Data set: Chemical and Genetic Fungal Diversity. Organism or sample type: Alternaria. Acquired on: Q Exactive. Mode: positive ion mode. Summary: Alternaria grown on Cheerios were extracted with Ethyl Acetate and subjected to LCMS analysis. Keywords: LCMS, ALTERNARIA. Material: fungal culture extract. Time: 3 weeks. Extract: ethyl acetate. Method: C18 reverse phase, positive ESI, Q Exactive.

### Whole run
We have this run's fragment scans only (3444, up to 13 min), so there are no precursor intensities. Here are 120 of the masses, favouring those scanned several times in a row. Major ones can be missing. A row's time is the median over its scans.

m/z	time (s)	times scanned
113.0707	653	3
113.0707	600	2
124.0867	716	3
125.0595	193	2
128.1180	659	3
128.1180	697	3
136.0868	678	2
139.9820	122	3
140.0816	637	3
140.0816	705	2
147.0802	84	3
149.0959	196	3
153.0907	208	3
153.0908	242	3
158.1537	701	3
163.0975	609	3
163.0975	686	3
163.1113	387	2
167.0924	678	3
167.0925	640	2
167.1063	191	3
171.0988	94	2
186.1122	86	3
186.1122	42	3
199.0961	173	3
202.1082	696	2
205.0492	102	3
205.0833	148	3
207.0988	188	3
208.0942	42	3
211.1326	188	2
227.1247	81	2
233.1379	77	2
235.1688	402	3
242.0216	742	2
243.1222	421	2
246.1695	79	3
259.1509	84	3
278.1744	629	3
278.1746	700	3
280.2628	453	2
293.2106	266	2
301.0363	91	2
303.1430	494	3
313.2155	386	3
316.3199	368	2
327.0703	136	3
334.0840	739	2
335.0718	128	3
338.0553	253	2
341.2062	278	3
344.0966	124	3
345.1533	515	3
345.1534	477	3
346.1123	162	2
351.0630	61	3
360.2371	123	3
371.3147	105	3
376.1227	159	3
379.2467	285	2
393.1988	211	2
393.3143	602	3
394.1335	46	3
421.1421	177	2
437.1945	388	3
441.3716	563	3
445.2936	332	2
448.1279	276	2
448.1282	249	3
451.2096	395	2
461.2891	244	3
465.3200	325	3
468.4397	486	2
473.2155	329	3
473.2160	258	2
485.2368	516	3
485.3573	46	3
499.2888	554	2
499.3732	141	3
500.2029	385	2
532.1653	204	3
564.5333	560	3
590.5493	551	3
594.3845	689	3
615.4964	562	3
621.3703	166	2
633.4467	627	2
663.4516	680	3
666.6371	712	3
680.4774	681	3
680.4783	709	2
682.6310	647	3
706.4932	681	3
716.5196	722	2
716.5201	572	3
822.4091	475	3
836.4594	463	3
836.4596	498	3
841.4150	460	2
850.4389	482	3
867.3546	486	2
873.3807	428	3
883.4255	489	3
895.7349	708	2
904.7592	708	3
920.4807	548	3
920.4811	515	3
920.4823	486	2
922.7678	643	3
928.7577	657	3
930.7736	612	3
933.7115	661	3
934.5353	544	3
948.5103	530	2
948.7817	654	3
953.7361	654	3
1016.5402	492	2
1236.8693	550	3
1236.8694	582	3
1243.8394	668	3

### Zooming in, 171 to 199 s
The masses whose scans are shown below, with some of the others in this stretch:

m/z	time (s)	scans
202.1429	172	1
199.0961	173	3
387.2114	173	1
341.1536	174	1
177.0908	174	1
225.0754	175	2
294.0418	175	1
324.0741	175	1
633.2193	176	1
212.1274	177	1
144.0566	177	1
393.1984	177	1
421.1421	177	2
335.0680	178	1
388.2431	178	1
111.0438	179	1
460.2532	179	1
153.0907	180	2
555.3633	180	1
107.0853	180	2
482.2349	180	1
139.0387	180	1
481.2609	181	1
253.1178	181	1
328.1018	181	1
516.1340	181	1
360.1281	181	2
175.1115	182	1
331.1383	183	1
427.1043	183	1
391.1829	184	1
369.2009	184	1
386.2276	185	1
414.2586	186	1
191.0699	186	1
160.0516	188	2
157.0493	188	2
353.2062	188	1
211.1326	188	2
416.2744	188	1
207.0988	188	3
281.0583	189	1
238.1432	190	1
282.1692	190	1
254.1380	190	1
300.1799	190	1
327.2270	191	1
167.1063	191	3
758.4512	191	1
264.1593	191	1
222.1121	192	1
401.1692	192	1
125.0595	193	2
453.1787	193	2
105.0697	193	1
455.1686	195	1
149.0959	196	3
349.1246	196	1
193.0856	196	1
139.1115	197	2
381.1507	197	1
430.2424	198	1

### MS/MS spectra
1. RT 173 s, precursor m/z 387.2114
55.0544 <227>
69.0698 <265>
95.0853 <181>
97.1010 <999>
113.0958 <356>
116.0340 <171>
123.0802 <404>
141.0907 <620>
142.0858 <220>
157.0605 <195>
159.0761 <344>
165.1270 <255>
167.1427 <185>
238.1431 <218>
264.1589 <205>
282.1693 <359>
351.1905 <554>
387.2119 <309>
C18H31N2O7+ fits the precursor's mass; [M+H]+ of C18H30N2O7. Structure not assigned.
Peak formulas, by exact mass: 387.2119 = C18H31N2O7+ (precursor) | 351.1905 = C18H27N2O5+ | 282.1693 = C15H24NO4+ | 264.1589 = C15H22NO3+ | 238.1431 = C13H20NO3+ | 167.1427 = C11H19O+ | 165.1270 = C11H17O+ | 159.0761 = C6H11N2O3+ | 157.0605 = C6H9N2O3+ | 142.0858 = C7H12NO2+ | 141.0907 = C8H13O2+ | 123.0802 = C8H11O+ | 116.0340 = C4H6NO3+ | 113.0958 = C7H13O+ | 97.1010 = C7H13+ | 95.0853 = C7H11+ | 69.0698 = C5H9+ | 55.0544 = C4H7+

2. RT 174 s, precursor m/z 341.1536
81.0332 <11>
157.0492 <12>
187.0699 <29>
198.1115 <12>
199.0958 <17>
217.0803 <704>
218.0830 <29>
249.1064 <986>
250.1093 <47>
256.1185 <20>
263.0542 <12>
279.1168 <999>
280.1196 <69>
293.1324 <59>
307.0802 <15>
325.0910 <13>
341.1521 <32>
C11H22N6NaO5+; most likely C11H22N6O5 as [M+Na]+. No structure assigned. Confidence 0.77.
Peak formulas, by exact mass: 341.1521 = C11H22N6NaO5+ (precursor) | 293.1324 = C10H18N6NaO3+ | 279.1168 = C9H16N6NaO3+ | 249.1064 = C8H14N6NaO2+ | 217.0803 = C6H11N5O4+•
Ranked candidates for C11H22N6O5 [M+Na]+: COCNc1nc(N(CO)COC)nc(N(CO)COC)n1 (20%) | COCN(CO)c1nc(NCO)nc(N(COC)COC)n1 (17%) | other (63%)

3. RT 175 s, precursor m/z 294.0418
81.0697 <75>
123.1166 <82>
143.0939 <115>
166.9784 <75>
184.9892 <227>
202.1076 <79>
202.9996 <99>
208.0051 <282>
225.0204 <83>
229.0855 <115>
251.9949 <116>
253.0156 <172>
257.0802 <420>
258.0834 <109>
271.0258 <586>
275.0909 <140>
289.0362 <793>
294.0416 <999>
Mass differences fit C3H6 to 251.9949. Fragments with one fitting formula: 81.0697 C6H9+. Formula: undetermined. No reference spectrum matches.

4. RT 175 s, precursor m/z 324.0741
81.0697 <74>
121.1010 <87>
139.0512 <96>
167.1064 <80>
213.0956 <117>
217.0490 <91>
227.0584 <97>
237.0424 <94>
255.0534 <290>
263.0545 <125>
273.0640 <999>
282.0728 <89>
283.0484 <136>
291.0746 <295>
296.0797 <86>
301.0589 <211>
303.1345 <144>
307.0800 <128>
Fragments with one fitting formula: 121.1010 C9H13+, 81.0697 C6H9+. Ranked ion formulas (unconfirmed): C14H15ClN3O4+, score 0.19. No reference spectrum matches.

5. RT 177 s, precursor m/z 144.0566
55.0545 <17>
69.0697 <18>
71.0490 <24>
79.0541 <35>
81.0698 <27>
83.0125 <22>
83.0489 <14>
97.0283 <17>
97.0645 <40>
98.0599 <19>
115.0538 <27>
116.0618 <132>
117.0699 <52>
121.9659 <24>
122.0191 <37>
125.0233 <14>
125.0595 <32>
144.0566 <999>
Mass differences fit CO to 116.0618. Fragments with one fitting formula: 115.0538 C9H7+, 81.0698 C6H9+, 79.0541 C6H7+, 69.0697 C5H9+, 55.0545 C4H7+. Formula: undetermined. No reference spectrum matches.

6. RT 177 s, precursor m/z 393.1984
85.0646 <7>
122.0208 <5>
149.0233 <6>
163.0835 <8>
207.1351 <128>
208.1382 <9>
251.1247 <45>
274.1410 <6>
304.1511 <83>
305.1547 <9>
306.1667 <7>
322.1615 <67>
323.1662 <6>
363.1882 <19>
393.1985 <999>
Ion formula probably C18H30N2NaO6+. Confidence 0.82.
Peak formulas, by exact mass: 393.1985 = C18H30N2NaO6+ (precursor) | 363.1882 = C17H28N2NaO5+ | 322.1615 = C15H25NNaO5+ | 306.1667 = C15H25NNaO4+ | 304.1511 = C15H23NNaO4+ | 274.1410 = C14H21NNaO3+ | 251.1247 = C12H20NaO4+ | 207.1351 = C11H20NaO2+ | 163.0835 = C7H12N2NaO+ | 149.0233 = C8H5O3+ | 85.0646 = C5H9O+

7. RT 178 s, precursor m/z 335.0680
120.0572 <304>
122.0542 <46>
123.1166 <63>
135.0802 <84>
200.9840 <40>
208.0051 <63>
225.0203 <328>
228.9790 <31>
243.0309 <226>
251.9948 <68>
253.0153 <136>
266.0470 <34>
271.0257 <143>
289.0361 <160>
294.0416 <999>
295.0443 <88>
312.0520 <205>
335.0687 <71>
Fragments with one fitting formula: 135.0802 C9H11O+, 123.1166 C9H15+. Formula: undetermined. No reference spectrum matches.

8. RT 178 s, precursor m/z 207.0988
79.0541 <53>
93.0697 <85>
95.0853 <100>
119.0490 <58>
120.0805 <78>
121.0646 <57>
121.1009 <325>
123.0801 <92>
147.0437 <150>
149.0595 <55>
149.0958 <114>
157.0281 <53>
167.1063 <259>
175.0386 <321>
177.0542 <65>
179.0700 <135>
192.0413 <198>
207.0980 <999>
Fragments with one fitting formula: 123.0801 C8H11O+, 121.1009 C9H13+, 95.0853 C7H11+, 93.0697 C7H9+, 79.0541 C6H7+. Formula: undetermined. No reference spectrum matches.

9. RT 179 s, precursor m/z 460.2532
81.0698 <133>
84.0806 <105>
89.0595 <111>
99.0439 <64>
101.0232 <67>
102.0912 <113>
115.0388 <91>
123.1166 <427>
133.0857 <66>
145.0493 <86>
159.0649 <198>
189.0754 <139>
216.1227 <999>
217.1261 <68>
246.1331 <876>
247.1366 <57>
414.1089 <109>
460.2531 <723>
C22H38NO9+; most likely C22H37NO9 as [M+H]+. No structure assigned. Confidence 0.84.
Peak formulas, by exact mass: 460.2531 = C22H38NO9+ (precursor) | 246.1331 = C11H20NO5+ | 216.1227 = C10H18NO4+ | 189.0754 = C8H13O5+ | 159.0649 = C7H11O4+ | 145.0493 = C6H9O4+ | 133.0857 = C6H13O3+ | 123.1166 = C9H15+ | 115.0388 = C5H7O3+ | 102.0912 = C5H12NO+ | 101.0232 = C4H5O3+ | 99.0439 = C5H7O2+ | 89.0595 = C4H9O2+ | 84.0806 = C5H10N+ | 81.0698 = C6H9+
Ranked candidates for C22H37NO9 [M+H]+: COC(=O)CCC(=O)OC1CC(C)(C)N(CCOC(=O)CCC(=O)OCCO)C(C)(C)C1 (in silico) (20%) | other (80%)

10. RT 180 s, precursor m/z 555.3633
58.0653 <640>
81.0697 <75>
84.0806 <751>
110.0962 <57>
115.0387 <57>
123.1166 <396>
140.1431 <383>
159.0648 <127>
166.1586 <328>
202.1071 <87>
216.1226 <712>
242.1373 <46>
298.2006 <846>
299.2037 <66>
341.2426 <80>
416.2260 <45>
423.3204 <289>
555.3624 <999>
C29H51N2O8+; most likely C29H50N2O8 as [M+H]+. No structure assigned. Confidence 0.90.
Peak formulas, by exact mass: 555.3624 = C29H51N2O8+ (precursor) | 423.3204 = C24H43N2O4+ | 416.2260 = C20H34NO8+ | 341.2426 = C18H33N2O4+ | 298.2006 = C16H28NO4+ | 242.1373 = C12H20NO4+ | 216.1226 = C10H18NO4+ | 202.1071 = C9H16NO4+ | 166.1586 = C11H20N+ | 159.0648 = C7H11O4+ | 140.1431 = C9H18N+ | 123.1166 = C9H15+ | 115.0387 = C5H7O3+ | 110.0962 = C7H12N+ | 84.0806 = C5H10N+ | 81.0697 = C6H9+ | 58.0653 = C3H8N+

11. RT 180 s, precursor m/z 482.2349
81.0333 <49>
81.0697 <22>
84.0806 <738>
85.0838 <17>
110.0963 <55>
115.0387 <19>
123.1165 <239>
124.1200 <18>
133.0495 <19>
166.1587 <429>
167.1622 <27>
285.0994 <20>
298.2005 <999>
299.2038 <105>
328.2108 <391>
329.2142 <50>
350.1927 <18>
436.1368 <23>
Elutes with scan 9, and together they fit one molecule, C22H37NO9, as [M+H]+ there and [M+Na]+ here. The ion is then C22H37NNaO9+.
Peak formulas, by exact mass: 328.2108 = C17H30NO5+ | 298.2005 = C16H28NO4+ | 166.1587 = C11H20N+ | 123.1165 = C9H15+ | 110.0963 = C7H12N+ | 84.0806 = C5H10N+ | 81.0333 = C5H5O+

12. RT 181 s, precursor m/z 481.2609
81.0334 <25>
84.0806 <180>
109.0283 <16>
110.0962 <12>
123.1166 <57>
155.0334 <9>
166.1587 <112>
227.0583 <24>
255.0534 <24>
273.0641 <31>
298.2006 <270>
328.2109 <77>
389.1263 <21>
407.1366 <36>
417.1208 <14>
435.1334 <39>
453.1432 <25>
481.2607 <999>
Fragments with one fitting formula: 166.1587 C11H20N+, 123.1166 C9H15+, 109.0283 C6H5O2+, 84.0806 C5H10N+, 81.0334 C5H5O+. Commonly read as 84.0806 (lysine or pipecolate immonium), though other structures fit. Formula: undetermined. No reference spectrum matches.

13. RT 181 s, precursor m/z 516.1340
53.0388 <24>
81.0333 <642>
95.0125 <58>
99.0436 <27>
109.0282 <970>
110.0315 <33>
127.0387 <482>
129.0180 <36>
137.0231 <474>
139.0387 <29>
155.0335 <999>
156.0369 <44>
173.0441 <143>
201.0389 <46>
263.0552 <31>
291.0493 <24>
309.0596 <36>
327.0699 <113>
C21H26NO14+; most likely C21H22O14 as [M+NH4]+. No structure assigned. Confidence 0.85.
Peak formulas, by exact mass: 327.0699 = C14H15O9+ | 201.0389 = C8H9O6+ | 173.0441 = C7H9O5+ | 155.0335 = C7H7O4+ | 137.0231 = C7H5O3+ | 127.0387 = C6H7O3+ | 109.0282 = C6H5O2+ | 95.0125 = C5H3O2+ | 81.0333 = C5H5O+

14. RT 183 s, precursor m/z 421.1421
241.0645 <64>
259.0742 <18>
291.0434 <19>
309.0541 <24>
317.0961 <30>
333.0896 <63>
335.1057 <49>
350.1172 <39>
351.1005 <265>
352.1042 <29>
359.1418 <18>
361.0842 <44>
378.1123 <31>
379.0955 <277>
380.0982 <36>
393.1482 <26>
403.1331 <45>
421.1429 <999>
Mass differences fit C3H6 to 379.0955. Ranked ion formulas (unconfirmed): C28H21O4+, score 0.54; C20H25N2O6S+, score 0.43. If C28H21O4+: fragments: 403.1331 C28H19O3+, 393.1482 C27H21O3+, 379.0955 C25H15O4+, 361.0842 C25H13O3+, 359.1418 C27H19O+, 351.1005 C24H15O3+, 335.1057 C24H15O2+, 333.0896 C24H13O2+, 317.0961 C24H13O+, 259.0742 C18H11O2+. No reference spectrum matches.

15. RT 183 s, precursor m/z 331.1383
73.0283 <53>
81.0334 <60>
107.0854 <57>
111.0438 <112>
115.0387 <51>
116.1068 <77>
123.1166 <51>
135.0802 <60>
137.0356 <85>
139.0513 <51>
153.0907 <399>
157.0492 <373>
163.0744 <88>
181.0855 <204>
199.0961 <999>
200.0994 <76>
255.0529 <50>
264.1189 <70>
Ion formula probably C15H23O8+. Confidence 0.88.
Peak formulas, by exact mass: 199.0961 = C10H15O4+ | 181.0855 = C10H13O3+ | 163.0744 = C10H11O2+ | 157.0492 = C7H9O4+ | 153.0907 = C9H13O2+ | 135.0802 = C9H11O+ | 123.1166 = C9H15+ | 115.0387 = C5H7O3+ | 111.0438 = C6H7O2+ | 107.0854 = C8H11+ | 81.0334 = C5H5O+ | 73.0283 = C3H5O2+

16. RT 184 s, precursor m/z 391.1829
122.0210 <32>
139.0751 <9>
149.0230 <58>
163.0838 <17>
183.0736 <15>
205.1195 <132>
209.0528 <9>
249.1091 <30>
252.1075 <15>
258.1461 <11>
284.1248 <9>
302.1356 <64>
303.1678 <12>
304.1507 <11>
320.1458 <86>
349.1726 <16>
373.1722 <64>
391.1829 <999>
C18H28N2NaO6+; most likely C18H28N2O6 as [M+Na]+. No structure assigned. Confidence 0.93.
Peak formulas, by exact mass: 391.1829 = C18H28N2NaO6+ (precursor) | 373.1722 = C18H26N2NaO5+ | 349.1726 = C16H26N2NaO5+ | 320.1458 = C15H23NNaO5+ | 304.1507 = C15H23NNaO4+ | 303.1678 = C15H24N2NaO3+ | 302.1356 = C15H21NNaO4+ | 284.1248 = C15H19NNaO3+ | 258.1461 = C14H21NNaO2+ | 249.1091 = C12H18NaO4+ | 209.0528 = C7H10N2NaO4+ | 205.1195 = C11H18NaO2+ | 183.0736 = C6H12N2NaO3+ | 163.0838 = C7H12N2NaO+ | 149.0230 = C8H5O3+ | 139.0751 = C8H11O2+ | 122.0210 = C4H5NNaO2+

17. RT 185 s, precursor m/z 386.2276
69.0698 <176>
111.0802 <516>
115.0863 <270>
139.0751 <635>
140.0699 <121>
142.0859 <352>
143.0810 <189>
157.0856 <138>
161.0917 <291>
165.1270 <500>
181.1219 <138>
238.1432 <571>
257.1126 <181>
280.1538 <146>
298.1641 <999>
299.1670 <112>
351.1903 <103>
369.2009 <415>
Elutes with scan 16, and together they fit one molecule, C18H28N2O6, as [M+Na]+ there and [M+NH4]+ here. The ion is then C18H32N3O6+.
Peak formulas, by exact mass: 369.2009 = C18H29N2O6+ | 351.1903 = C18H27N2O5+ | 298.1641 = C15H24NO5+ | 280.1538 = C15H22NO4+ | 257.1126 = C11H17N2O5+ | 238.1432 = C13H20NO3+ | 181.1219 = C11H17O2+ | 165.1270 = C11H17O+ | 161.0917 = C6H13N2O3+ | 157.0856 = C8H13O3+ | 143.0810 = C6H11N2O2+ | 142.0859 = C7H12NO2+ | 140.0699 = C7H10NO2+ | 139.0751 = C8H11O2+ | 115.0863 = C5H11N2O+ | 111.0802 = C7H11O+ | 69.0698 = C5H9+

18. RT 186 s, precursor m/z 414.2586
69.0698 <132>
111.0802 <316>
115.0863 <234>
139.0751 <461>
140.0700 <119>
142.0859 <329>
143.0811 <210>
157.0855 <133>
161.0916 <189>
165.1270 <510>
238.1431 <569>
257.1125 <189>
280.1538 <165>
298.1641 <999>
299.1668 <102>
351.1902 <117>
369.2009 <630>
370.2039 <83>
Mass differences fit C2H7N to 369.2009. Ranked ion formulas (unconfirmed): C20H36N3O6+, score 0.69. If right, neutral C20H35N3O6, [M+H]+. If C20H36N3O6+: fragments: 369.2009 C18H29N2O6+, 351.1902 C18H27N2O5+, 298.1641 C15H24NO5+, 280.1538 C15H22NO4+, 257.1125 C11H17N2O5+, 238.1431 C13H20NO3+, 165.1270 C11H17O+, 161.0916 C6H13N2O3+, 157.0855 C8H13O3+, 143.0811 C6H11N2O2+, 142.0859 C7H12NO2+, 140.0700 C7H10NO2+, 139.0751 C8H11O2+, 115.0863 C5H11N2O+, 111.0802 C7H11O+, 69.0698 C5H9+. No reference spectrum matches.

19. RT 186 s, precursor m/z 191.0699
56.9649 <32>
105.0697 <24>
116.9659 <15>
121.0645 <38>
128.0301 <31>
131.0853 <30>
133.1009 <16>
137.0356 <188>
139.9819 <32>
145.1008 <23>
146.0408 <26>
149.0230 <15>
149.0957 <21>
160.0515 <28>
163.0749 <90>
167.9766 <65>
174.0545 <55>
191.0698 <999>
Likely calcium adduct ion: CaC5H15N2O3+. Confidence 0.53.

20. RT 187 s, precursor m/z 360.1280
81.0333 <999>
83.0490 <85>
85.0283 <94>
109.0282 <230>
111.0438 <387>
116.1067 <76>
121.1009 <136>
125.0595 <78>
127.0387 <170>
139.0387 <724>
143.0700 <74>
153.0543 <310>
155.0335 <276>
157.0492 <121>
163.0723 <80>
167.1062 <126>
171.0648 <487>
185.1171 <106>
Ion formula C15H22NO9+; adduct and structure open. Confidence 0.99.
Peak formulas, by exact mass: 185.1171 = C10H17O3+ | 171.0648 = C8H11O4+ | 167.1062 = C10H15O2+ | 157.0492 = C7H9O4+ | 155.0335 = C7H7O4+ | 153.0543 = C8H9O3+ | 143.0700 = C7H11O3+ | 139.0387 = C7H7O3+ | 127.0387 = C6H7O3+ | 125.0595 = C7H9O2+ | 121.1009 = C9H13+ | 111.0438 = C6H7O2+ | 109.0282 = C6H5O2+ | 85.0283 = C4H5O2+ | 83.0490 = C5H7O+ | 81.0333 = C5H5O+

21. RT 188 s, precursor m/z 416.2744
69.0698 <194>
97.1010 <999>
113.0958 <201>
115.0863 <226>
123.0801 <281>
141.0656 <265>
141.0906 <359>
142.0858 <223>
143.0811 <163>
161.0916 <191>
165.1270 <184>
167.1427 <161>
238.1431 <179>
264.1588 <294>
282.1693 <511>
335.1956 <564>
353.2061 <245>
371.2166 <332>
Mass differences fit C2H7N to 371.2166. Ranked ion formulas (unconfirmed): C20H38N3O6+, score 0.54. If right, neutral C20H37N3O6, [M+H]+. If C20H38N3O6+: fragments: 371.2166 C18H31N2O6+, 353.2061 C18H29N2O5+, 335.1956 C18H27N2O4+, 282.1693 C15H24NO4+, 238.1431 C13H20NO3+, 167.1427 C11H19O+, 165.1270 C11H17O+, 161.0916 C6H13N2O3+, 143.0811 C6H11N2O2+, 142.0858 C7H12NO2+, 141.0906 C8H13O2+, 141.0656 C6H9N2O2+, 123.0801 C8H11O+, 115.0863 C5H11N2O+, 113.0958 C7H13O+, 97.1010 C7H13+, 69.0698 C5H9+. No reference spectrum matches.

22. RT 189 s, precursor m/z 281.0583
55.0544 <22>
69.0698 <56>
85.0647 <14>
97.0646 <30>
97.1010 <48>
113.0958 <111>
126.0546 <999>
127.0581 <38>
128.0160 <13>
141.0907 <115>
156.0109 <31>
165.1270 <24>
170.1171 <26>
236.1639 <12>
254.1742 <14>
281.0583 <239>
Ion C12H13N2O4S+; neutral C12H12N2O4S, RDBE 8; structure open.
Peak formulas, by exact mass: 281.0583 = C12H13N2O4S+ (precursor) | 126.0546 = C6H8NO2+ | 69.0698 = C5H9+

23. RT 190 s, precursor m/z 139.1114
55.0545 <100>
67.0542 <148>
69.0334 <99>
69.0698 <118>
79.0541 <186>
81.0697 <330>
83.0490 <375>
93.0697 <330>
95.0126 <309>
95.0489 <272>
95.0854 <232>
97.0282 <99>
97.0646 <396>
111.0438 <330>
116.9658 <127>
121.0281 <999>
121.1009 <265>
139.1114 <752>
Ion formula C9H15O+; adduct and structure open. Confidence 1.00.
Peak formulas, by exact mass: 139.1114 = C9H15O+ (precursor) | 121.1009 = C9H13+ | 97.0646 = C6H9O+ | 95.0854 = C7H11+ | 95.0489 = C6H7O+ | 93.0697 = C7H9+ | 83.0490 = C5H7O+ | 81.0697 = C6H9+ | 79.0541 = C6H7+ | 69.0698 = C5H9+ | 69.0334 = C4H5O+ | 67.0542 = C5H7+ | 55.0545 = C4H7+
Ranked candidates for C9H14O [M+H]+: 2,4-Nonadienal, CCCCC=CC=CC=O (25%) | other (75%)

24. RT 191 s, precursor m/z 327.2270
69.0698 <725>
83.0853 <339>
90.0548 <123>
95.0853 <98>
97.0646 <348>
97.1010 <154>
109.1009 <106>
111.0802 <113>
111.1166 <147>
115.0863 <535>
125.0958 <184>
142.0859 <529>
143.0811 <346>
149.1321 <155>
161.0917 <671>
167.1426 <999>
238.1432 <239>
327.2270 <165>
Ion formula probably C17H31N2O4+. Confidence 0.56.
Peak formulas, by exact mass: 327.2270 = C17H31N2O4+ (precursor) | 238.1432 = C13H20NO3+ | 167.1426 = C11H19O+ | 161.0917 = C6H13N2O3+ | 149.1321 = C11H17+ | 143.0811 = C6H11N2O2+ | 142.0859 = C7H12NO2+ | 125.0958 = C8H13O+ | 115.0863 = C5H11N2O+ | 111.1166 = C8H15+ | 111.0802 = C7H11O+ | 109.1009 = C8H13+ | 97.1010 = C7H13+ | 97.0646 = C6H9O+ | 95.0853 = C7H11+ | 90.0548 = C3H8NO2+ | 83.0853 = C6H11+ | 69.0698 = C5H9+

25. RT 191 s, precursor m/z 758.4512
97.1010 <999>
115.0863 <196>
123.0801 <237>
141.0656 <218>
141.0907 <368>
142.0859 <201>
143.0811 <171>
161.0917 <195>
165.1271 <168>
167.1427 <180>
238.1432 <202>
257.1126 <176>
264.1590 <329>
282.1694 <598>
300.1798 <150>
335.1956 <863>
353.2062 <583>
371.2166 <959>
Fragments with one fitting formula: 167.1427 C11H19O+, 165.1271 C11H17O+, 161.0917 C6H13N2O3+, 143.0811 C6H11N2O2+, 142.0859 C7H12NO2+, 141.0907 C8H13O2+, 141.0656 C6H9N2O2+, 123.0801 C8H11O+, 115.0863 C5H11N2O+, 97.1010 C7H13+. Formula: undetermined. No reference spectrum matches.

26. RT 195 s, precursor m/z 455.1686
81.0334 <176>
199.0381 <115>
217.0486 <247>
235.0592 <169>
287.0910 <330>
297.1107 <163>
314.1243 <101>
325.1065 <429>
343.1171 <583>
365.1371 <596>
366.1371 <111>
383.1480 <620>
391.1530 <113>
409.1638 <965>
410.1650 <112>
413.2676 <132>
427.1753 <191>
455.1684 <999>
Ion formula probably C25H27O8+. Confidence 0.79.
Peak formulas, by exact mass: 455.1684 = C25H27O8+ (precursor) | 427.1753 = C24H27O7+ | 409.1638 = C24H25O6+ | 391.1530 = C24H23O5+ | 383.1480 = C22H23O6+ | 365.1371 = C22H21O5+ | 343.1171 = C19H19O6+ | 325.1065 = C19H17O5+ | 297.1107 = C18H17O4+ | 287.0910 = C16H15O5+ | 235.0592 = C12H11O5+ | 217.0486 = C12H9O4+ | 199.0381 = C12H7O3+ | 81.0334 = C5H5O+

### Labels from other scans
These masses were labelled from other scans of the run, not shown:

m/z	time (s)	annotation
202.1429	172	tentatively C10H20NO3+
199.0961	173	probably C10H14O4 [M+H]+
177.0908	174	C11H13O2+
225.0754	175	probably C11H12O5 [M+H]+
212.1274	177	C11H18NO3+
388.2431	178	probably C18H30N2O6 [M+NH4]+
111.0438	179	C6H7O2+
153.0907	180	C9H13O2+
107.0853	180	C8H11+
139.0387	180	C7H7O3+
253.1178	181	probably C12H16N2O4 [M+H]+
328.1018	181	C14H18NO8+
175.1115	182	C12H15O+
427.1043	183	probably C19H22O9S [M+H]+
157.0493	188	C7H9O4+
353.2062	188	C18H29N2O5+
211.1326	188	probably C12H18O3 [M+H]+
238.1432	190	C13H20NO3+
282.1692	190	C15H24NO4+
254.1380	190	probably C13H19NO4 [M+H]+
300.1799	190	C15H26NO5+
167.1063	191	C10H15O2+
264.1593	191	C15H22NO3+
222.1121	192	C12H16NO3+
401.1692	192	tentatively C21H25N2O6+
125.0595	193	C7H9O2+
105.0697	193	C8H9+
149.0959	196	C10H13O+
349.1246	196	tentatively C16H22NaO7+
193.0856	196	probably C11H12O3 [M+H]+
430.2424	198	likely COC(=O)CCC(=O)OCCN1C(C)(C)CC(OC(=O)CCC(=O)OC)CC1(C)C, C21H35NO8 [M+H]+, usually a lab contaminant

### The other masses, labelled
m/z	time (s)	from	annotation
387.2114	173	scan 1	probably C18H30N2O7 [M+H]+
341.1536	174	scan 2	probably C11H22N6O5 [M+Na]+
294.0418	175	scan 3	unknown
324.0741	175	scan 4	unknown
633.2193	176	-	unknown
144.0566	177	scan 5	unknown
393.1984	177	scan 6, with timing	probably [M+Na]+ of the molecule that gives 388.2431 (C18H30N2O6)
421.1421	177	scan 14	unknown
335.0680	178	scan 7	unknown
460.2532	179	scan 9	probably C22H37NO9 [M+H]+
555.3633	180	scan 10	probably C29H50N2O8 [M+H]+
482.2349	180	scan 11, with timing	probably [M+Na]+ of the molecule that gives 460.2532 (C22H37NO9)
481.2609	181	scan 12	unknown
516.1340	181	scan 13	probably C21H22O14 [M+NH4]+
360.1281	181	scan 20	C15H22NO9+
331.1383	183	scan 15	tentatively C15H23O8+
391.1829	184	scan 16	probably C18H28N2O6 [M+Na]+
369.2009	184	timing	probably [M+H]+ of the molecule that gives 391.1829 (C18H28N2O6)
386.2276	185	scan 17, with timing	probably [M+NH4]+ of the molecule that gives 391.1829 (C18H28N2O6)
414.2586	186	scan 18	unknown
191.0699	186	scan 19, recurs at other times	probably a calcium adduct ion (perhaps background, or a peak's tail)
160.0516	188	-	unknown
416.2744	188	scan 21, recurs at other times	unknown (perhaps background, or a peak's tail)
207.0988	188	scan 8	unknown
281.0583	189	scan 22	C12H13N2O4S+
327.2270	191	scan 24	tentatively C17H31N2O4+
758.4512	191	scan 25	unknown
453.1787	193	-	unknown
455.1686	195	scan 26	tentatively C25H27O8+
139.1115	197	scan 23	C9H15O+
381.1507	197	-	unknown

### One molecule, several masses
- At 178 s, 2 masses probably come from one molecule, C18H30N2O6: 388.2431 [M+NH4]+ and 393.1984 [M+Na]+.
- At 179 s, 2 masses probably come from one molecule, C22H37NO9: 460.2532 [M+H]+ and 482.2349 [M+Na]+.
- At 184 s, 3 masses probably come from one molecule, C18H28N2O6: 391.1829 [M+Na]+, 369.2009 [M+H]+ and 386.2276 [M+NH4]+.